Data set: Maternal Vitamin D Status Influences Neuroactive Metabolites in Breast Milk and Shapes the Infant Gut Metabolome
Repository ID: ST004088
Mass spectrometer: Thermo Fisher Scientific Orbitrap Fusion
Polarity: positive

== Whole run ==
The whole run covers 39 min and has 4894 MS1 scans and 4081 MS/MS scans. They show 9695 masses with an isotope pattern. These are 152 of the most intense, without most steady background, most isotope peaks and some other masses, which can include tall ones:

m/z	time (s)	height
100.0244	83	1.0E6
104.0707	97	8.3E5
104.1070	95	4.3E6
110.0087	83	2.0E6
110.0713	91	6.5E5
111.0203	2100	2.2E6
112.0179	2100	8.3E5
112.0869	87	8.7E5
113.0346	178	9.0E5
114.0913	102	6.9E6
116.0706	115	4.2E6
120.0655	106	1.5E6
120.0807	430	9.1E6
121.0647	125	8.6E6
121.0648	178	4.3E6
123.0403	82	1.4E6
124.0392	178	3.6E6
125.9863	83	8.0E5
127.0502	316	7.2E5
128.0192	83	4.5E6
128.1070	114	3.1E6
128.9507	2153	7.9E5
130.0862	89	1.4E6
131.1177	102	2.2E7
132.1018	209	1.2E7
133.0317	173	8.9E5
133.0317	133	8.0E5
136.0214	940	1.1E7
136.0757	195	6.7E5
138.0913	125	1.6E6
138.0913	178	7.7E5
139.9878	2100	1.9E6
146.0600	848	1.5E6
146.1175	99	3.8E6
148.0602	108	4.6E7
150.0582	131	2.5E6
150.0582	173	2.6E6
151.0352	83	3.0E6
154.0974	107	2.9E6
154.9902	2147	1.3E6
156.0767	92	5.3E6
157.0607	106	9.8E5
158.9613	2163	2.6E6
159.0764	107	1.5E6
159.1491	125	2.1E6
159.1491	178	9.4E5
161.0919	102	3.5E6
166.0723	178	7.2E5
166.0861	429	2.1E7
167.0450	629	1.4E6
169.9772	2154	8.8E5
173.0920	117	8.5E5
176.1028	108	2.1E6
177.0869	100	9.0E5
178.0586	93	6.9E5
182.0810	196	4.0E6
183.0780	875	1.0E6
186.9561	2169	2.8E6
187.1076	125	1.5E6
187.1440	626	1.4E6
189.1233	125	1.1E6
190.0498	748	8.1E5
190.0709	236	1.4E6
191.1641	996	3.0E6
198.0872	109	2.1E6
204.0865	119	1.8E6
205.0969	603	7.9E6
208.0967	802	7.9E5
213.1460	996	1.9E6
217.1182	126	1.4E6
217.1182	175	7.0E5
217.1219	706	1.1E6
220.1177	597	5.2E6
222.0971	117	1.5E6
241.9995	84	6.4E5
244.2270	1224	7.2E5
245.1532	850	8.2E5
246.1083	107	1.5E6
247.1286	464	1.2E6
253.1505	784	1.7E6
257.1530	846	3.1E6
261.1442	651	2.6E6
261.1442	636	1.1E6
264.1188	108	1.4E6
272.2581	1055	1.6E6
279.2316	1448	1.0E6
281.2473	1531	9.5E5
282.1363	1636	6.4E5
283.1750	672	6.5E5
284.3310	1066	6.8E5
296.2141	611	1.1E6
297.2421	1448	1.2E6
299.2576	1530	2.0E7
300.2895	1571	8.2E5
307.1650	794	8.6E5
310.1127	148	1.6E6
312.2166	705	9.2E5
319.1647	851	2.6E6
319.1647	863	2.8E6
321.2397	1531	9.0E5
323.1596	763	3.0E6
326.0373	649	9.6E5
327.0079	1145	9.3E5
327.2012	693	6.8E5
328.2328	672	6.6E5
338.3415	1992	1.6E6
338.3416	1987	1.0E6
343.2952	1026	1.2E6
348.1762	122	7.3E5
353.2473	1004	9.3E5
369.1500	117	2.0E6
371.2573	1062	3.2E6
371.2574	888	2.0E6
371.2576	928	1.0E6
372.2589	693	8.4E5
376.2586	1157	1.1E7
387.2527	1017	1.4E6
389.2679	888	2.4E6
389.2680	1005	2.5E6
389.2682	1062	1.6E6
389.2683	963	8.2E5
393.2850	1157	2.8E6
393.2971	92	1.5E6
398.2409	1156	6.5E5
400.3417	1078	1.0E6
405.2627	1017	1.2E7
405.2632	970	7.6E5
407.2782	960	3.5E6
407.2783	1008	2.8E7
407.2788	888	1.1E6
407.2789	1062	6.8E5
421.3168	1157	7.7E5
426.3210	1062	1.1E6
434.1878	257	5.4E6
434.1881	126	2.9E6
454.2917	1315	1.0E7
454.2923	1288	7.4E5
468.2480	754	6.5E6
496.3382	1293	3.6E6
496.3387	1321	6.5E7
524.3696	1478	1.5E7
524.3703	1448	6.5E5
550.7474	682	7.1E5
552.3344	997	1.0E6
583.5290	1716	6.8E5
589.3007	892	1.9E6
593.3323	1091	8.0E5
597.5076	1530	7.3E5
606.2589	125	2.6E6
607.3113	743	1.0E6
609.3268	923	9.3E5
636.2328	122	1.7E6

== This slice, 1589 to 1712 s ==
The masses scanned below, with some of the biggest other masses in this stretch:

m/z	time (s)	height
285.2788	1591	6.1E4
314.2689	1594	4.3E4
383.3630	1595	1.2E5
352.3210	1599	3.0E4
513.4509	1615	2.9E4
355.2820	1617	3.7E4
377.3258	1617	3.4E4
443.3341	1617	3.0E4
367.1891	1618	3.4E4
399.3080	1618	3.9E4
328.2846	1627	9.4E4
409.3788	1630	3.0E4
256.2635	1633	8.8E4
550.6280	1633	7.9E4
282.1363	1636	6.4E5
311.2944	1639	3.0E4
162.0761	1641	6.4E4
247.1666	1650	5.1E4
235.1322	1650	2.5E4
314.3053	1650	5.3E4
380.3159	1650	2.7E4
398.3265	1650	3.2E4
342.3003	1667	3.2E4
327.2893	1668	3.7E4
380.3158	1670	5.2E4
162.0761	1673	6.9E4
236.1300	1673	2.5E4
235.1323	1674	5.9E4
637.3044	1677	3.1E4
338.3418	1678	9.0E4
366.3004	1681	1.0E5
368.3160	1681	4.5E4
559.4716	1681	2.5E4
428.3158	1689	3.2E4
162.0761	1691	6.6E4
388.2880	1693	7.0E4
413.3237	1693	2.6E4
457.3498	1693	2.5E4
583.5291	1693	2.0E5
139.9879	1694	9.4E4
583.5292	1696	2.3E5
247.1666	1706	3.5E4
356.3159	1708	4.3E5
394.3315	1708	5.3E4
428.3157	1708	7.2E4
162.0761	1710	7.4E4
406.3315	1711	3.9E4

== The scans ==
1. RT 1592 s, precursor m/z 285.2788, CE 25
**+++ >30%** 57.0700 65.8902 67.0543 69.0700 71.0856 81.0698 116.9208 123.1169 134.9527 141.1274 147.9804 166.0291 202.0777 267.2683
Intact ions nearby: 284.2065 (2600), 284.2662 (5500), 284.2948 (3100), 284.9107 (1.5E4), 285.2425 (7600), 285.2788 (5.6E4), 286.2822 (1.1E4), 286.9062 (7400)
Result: Ion formula C18H37O2+; adduct and structure open. Class: Fatty Acyls.
Chance of each structure for C18H36O2 [M+H]+: 0.23 stearic acid, CCCCCCCCCCCCCCCCCC(=O)O; 0.77 not listed
Assigned peaks: m/z 57.0700 C4H9+; m/z 67.0543 C5H7+; m/z 69.0700 C5H9+; m/z 71.0856 C5H11+; m/z 81.0698 C6H9+; m/z 123.1169 C9H15+; m/z 141.1274 C9H17O+; m/z 267.2683 C18H35O+ loss of H2O

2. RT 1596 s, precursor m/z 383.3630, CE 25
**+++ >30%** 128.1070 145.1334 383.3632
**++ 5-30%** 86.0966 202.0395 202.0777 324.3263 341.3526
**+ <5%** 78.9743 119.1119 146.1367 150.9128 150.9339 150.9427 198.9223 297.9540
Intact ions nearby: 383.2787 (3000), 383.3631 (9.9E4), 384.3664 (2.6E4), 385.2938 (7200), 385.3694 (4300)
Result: C23H47N2O2+; most likely C23H46N2O2 as [M+H]+. No structure assigned.
Chance of each structure for C23H46N2O2 [M+H]+: 0.19 CCCCCCCCCCCCCCCC(=O)NCCCCCNC(C)=O (in silico); 0.81 not listed
Assigned peaks: m/z 86.0966 C5H12N+; m/z 128.1070 C7H14NO+; m/z 145.1334 C7H17N2O+; m/z 324.3263 C21H42NO+ loss of C2H5NO; m/z 341.3526 C21H45N2O+ loss of C2H2O; m/z 383.3632 C23H47N2O2+ precursor

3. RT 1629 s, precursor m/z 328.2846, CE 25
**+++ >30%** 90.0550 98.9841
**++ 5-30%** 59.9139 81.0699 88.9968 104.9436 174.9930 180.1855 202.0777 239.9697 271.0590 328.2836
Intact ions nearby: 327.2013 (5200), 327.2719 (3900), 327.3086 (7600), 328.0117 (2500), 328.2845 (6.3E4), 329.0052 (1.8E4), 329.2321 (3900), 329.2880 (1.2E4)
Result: Tentatively Ala-C16:0, CCCCCCCCCCCCCCCC(=O)NC(C)C(=O)O or a related isomer (C19H37NO3, [M+H]+).
Chance of each structure for C19H37NO3 [M+H]+: 0.50 Ala-C16:0, CCCCCCCCCCCCCCCC(=O)NC(C)C(=O)O; 0.50 not listed
Assigned peaks: m/z 81.0699 C6H9+; m/z 90.0550 C3H8NO2+; m/z 328.2836 C19H38NO3+ precursor

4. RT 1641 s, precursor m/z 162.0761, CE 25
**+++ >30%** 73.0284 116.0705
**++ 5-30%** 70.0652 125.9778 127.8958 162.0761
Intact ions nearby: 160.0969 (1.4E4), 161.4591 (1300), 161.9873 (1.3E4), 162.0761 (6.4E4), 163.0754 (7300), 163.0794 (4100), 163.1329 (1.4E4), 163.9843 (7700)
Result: Ion formula C6H12NO4+; adduct and structure open.
Assigned peaks: m/z 70.0652 C4H8N+ loss of C2H4O4; m/z 73.0284 C3H5O2+ loss of C3H7NO2; m/z 116.0705 C5H10NO2+ loss of CH2O2; m/z 162.0761 C6H12NO4+ precursor

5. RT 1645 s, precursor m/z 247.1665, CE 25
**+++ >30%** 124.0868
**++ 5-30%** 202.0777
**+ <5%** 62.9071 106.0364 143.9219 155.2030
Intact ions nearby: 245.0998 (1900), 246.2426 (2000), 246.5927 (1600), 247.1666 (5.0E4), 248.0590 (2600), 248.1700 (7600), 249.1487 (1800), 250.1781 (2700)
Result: The ion at 124.0868 would be the monomer if this is a proton-bound dimer. Tentative formulas, best first: C12H19N6+, score 0.18. Low-mass fragments fit 124.0868 C6H10N3+.

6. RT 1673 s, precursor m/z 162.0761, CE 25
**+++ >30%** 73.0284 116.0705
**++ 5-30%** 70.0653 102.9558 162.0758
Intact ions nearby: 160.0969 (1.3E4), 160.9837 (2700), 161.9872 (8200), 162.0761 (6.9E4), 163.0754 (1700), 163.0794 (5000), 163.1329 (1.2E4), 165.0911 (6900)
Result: Ion formula C6H12NO4+; adduct and structure open.
Assigned peaks: m/z 70.0653 C4H8N+ loss of C2H4O4; m/z 73.0284 C3H5O2+ loss of C3H7NO2; m/z 116.0705 C5H10NO2+ loss of CH2O2; m/z 162.0758 C6H12NO4+ precursor

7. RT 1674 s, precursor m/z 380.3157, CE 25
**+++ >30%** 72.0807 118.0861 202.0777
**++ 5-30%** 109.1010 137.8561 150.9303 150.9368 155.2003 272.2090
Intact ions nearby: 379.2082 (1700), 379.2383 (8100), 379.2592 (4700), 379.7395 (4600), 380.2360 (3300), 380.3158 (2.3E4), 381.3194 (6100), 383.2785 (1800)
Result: A weak lead: FA 18:2 amide of valine, C23H41NO3, [M+H]+.
Assigned peaks: m/z 72.0807 C4H10N+; m/z 109.1010 C8H13+; m/z 118.0861 C5H12NO2+

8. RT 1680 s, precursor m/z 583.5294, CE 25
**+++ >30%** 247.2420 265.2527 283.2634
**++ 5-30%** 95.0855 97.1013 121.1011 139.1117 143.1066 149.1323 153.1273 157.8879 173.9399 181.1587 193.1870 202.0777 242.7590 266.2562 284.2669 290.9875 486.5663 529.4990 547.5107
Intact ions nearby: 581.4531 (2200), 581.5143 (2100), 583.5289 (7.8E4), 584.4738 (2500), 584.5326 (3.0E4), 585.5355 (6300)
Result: C36H71O5+; most likely C36H70O5 as [M+H]+. No structure assigned. Class: Fatty Acyls.
Chance of each structure for C36H70O5 [M+H]+: 0.16 12-(12-hydroxyoctadecanoyloxy)octadecanoic acid, CCCCCCC(O)CCCCCCCCCCC(=O)OC(CCCCCC)CCCCCCCCCCC(=O)O; 0.10 12-(7-hydroxyoctadecanoyloxy)octadecanoic acid, CCCCCCCCCCCC(O)CCCCCC(=O)OC(CCCCCC)CCCCCCCCCCC(=O)O; 0.74 not listed
Assigned peaks: m/z 95.0855 C7H11+; m/z 97.1013 C7H13+; m/z 121.1011 C9H13+; m/z 139.1117 C9H15O+; m/z 143.1066 C8H15O2+; m/z 149.1323 C11H17+; m/z 153.1273 C10H17O+; m/z 181.1587 C12H21O+; m/z 247.2420 C18H31+; m/z 265.2527 C18H33O+; m/z 283.2634 C18H35O2+; m/z 529.4990 C36H65O2+ loss of 3 H2O

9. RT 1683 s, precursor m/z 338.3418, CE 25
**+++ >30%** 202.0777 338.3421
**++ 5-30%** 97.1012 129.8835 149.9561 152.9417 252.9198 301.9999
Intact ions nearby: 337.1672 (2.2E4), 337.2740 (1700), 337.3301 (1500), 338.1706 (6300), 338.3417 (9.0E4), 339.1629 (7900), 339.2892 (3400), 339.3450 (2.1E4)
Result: Ion formula C22H44NO+; adduct and structure open. A better scan would help confirm this.

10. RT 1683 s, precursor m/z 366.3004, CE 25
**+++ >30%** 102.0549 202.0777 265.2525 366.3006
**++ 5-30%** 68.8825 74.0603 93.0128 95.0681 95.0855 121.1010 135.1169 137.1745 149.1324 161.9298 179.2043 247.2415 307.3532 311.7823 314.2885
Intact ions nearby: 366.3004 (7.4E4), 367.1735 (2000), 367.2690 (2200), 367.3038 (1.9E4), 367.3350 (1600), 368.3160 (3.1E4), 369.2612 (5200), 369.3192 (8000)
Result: Ion formula C22H40NO3+; adduct and structure open. Class: Carboxylic acids and derivatives.
Assigned peaks: m/z 74.0603 C3H8NO+; m/z 95.0855 C7H11+; m/z 102.0549 C4H8NO2+; m/z 121.1010 C9H13+; m/z 135.1169 C10H15+; m/z 149.1324 C11H17+; m/z 247.2415 C18H31+; m/z 265.2525 C18H33O+; m/z 366.3006 C22H40NO3+ precursor

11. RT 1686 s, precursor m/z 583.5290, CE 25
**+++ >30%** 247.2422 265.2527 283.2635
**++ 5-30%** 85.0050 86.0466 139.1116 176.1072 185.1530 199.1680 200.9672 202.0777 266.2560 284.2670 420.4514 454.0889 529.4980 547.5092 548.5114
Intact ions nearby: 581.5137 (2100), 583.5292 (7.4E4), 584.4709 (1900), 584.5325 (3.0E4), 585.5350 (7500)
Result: C36H71O5+; most likely C36H70O5 as [M+H]+. No structure assigned. Class: Fatty Acyls.
Chance of each structure for C36H70O5 [M+H]+: 0.16 12-(12-hydroxyoctadecanoyloxy)octadecanoic acid, CCCCCCC(O)CCCCCCCCCCC(=O)OC(CCCCCC)CCCCCCCCCCC(=O)O; 0.10 12-(7-hydroxyoctadecanoyloxy)octadecanoic acid, CCCCCCCCCCCC(O)CCCCCC(=O)OC(CCCCCC)CCCCCCCCCCC(=O)O; 0.74 not listed
Assigned peaks: m/z 139.1116 C9H15O+; m/z 185.1530 C11H21O2+; m/z 247.2422 C18H31+; m/z 265.2527 C18H33O+; m/z 283.2635 C18H35O2+; m/z 529.4980 C36H65O2+ loss of 3 H2O; m/z 547.5092 C36H67O3+ loss of 2 H2O

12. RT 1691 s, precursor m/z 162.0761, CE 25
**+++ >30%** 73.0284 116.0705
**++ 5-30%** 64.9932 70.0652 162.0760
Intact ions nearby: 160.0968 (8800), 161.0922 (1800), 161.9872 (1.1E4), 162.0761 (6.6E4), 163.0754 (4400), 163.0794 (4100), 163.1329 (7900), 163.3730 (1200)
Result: Ion formula C6H12NO4+; adduct and structure open.
Assigned peaks: m/z 70.0652 C4H8N+ loss of C2H4O4; m/z 73.0284 C3H5O2+ loss of C3H7NO2; m/z 116.0705 C5H10NO2+ loss of CH2O2; m/z 162.0760 C6H12NO4+ precursor

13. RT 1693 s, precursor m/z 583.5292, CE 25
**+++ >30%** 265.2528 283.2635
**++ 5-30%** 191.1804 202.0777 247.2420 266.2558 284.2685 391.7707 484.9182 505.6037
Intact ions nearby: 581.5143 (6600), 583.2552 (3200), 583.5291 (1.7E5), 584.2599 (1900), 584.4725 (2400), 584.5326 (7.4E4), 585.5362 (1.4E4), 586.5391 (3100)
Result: C36H71O5+; most likely C36H70O5 as [M+H]+. No structure assigned. Class: Fatty Acyls.
Chance of each structure for C36H70O5 [M+H]+: 0.16 12-(12-hydroxyoctadecanoyloxy)octadecanoic acid, CCCCCCC(O)CCCCCCCCCCC(=O)OC(CCCCCC)CCCCCCCCCCC(=O)O; 0.10 12-(7-hydroxyoctadecanoyloxy)octadecanoic acid, CCCCCCCCCCCC(O)CCCCCC(=O)OC(CCCCCC)CCCCCCCCCCC(=O)O; 0.74 not listed
Assigned peaks: m/z 247.2420 C18H31+; m/z 265.2528 C18H33O+; m/z 283.2635 C18H35O2+

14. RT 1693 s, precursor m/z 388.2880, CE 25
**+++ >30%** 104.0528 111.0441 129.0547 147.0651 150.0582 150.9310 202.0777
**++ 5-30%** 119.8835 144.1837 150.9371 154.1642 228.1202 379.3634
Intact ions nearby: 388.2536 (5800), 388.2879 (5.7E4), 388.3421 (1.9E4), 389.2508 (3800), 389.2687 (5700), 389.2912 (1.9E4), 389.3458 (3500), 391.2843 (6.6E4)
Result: Low-mass fragments fit 147.0651 C6H11O4+, 129.0547 C6H9O3+, 111.0441 C6H7O2+.

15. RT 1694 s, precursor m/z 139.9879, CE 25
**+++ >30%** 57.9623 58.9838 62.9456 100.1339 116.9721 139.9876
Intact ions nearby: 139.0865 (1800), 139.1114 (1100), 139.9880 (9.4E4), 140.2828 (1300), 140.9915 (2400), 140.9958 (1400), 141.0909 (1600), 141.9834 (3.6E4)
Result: Likely inorganic or metal-containing ion.

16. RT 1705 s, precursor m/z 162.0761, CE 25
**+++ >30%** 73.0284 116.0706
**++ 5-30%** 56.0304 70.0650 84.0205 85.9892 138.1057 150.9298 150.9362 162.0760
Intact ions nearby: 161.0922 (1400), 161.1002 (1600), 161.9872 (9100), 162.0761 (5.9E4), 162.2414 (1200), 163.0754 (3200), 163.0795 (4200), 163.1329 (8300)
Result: Ion formula C6H12NO4+; adduct and structure open.
Assigned peaks: m/z 70.0650 C4H8N+ loss of C2H4O4; m/z 73.0284 C3H5O2+ loss of C3H7NO2; m/z 116.0706 C5H10NO2+ loss of CH2O2; m/z 162.0760 C6H12NO4+ precursor

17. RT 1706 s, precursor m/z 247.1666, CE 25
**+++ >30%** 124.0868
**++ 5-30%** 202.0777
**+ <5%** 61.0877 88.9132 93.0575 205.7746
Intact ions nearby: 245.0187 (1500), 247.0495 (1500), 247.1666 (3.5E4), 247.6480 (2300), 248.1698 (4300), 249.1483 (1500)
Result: Ion formula C12H19N6+; adduct and structure open. A better scan would help confirm this.
Assigned peaks: m/z 124.0868 C6H10N3+

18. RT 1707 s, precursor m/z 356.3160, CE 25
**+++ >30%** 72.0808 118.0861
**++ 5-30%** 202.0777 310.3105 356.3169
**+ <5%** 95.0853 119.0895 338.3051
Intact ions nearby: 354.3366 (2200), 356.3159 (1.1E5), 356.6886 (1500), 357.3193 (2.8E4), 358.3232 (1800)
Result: C21H42NO3+; most likely C21H41NO3 as [M+H]+. No structure assigned. Class: Carboxylic acids and derivatives.
Assigned peaks: m/z 72.0808 C4H10N+; m/z 118.0861 C5H12NO2+; m/z 310.3105 C20H40NO+ loss of CH2O2; m/z 338.3051 C21H40NO2+ loss of H2O; m/z 356.3169 C21H42NO3+ precursor

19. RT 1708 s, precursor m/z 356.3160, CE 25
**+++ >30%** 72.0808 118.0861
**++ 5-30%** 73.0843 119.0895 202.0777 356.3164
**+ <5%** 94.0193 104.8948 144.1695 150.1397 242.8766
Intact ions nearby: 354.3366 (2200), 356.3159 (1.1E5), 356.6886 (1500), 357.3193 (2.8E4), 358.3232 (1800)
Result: Ion formula C21H42NO3+; adduct and structure open. Class: Carboxylic acids and derivatives.
Chance of each structure for C21H41NO3 [M+H]+: 0.16 N-Palmitoyl valine, CCCCCCCCCCCCCCCC(=O)NC(C(=O)O)C(C)C; 0.84 not listed
Assigned peaks: m/z 72.0808 C4H10N+; m/z 118.0861 C5H12NO2+; m/z 356.3164 C21H42NO3+ precursor

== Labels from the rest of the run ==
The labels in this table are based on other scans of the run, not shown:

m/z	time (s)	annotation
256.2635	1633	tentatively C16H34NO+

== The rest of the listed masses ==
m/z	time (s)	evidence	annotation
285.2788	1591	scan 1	C18H37O2+
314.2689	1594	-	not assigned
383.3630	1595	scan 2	probably C23H46N2O2 [M+H]+
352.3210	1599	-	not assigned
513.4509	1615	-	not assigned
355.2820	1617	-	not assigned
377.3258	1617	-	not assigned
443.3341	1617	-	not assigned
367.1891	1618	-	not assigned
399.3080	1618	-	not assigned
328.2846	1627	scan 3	tentatively Ala-C16:0 or an isomer, C19H37NO3 [M+H]+
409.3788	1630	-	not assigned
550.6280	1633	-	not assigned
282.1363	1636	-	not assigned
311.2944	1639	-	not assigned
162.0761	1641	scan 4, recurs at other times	C6H12NO4+ (perhaps background, or a peak's tail)
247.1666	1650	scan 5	not assigned
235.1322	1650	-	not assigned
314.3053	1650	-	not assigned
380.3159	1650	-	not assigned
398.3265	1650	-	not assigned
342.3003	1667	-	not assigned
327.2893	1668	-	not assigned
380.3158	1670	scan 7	tentatively FA 18:2 amide of valine, C23H41NO3 [M+H]+
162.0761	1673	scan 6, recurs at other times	C6H12NO4+ (perhaps background, or a peak's tail)
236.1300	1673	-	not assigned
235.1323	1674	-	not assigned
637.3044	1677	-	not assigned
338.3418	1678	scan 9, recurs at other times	probably C22H44NO+ (perhaps background, or a peak's tail)
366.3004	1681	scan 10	C22H40NO3+
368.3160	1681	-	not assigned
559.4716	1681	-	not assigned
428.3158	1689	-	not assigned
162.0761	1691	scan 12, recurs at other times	C6H12NO4+ (perhaps background, or a peak's tail)
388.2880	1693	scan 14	not assigned
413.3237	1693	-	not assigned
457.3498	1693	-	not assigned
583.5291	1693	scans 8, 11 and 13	probably C36H70O5 [M+H]+
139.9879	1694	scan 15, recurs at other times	probably an inorganic or metal-containing ion (perhaps background, or a peak's tail)
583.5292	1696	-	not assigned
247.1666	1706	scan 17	probably C12H19N6+
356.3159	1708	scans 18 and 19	probably C21H41NO3 [M+H]+
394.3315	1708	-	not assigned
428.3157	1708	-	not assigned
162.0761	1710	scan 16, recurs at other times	C6H12NO4+ (perhaps background, or a peak's tail)
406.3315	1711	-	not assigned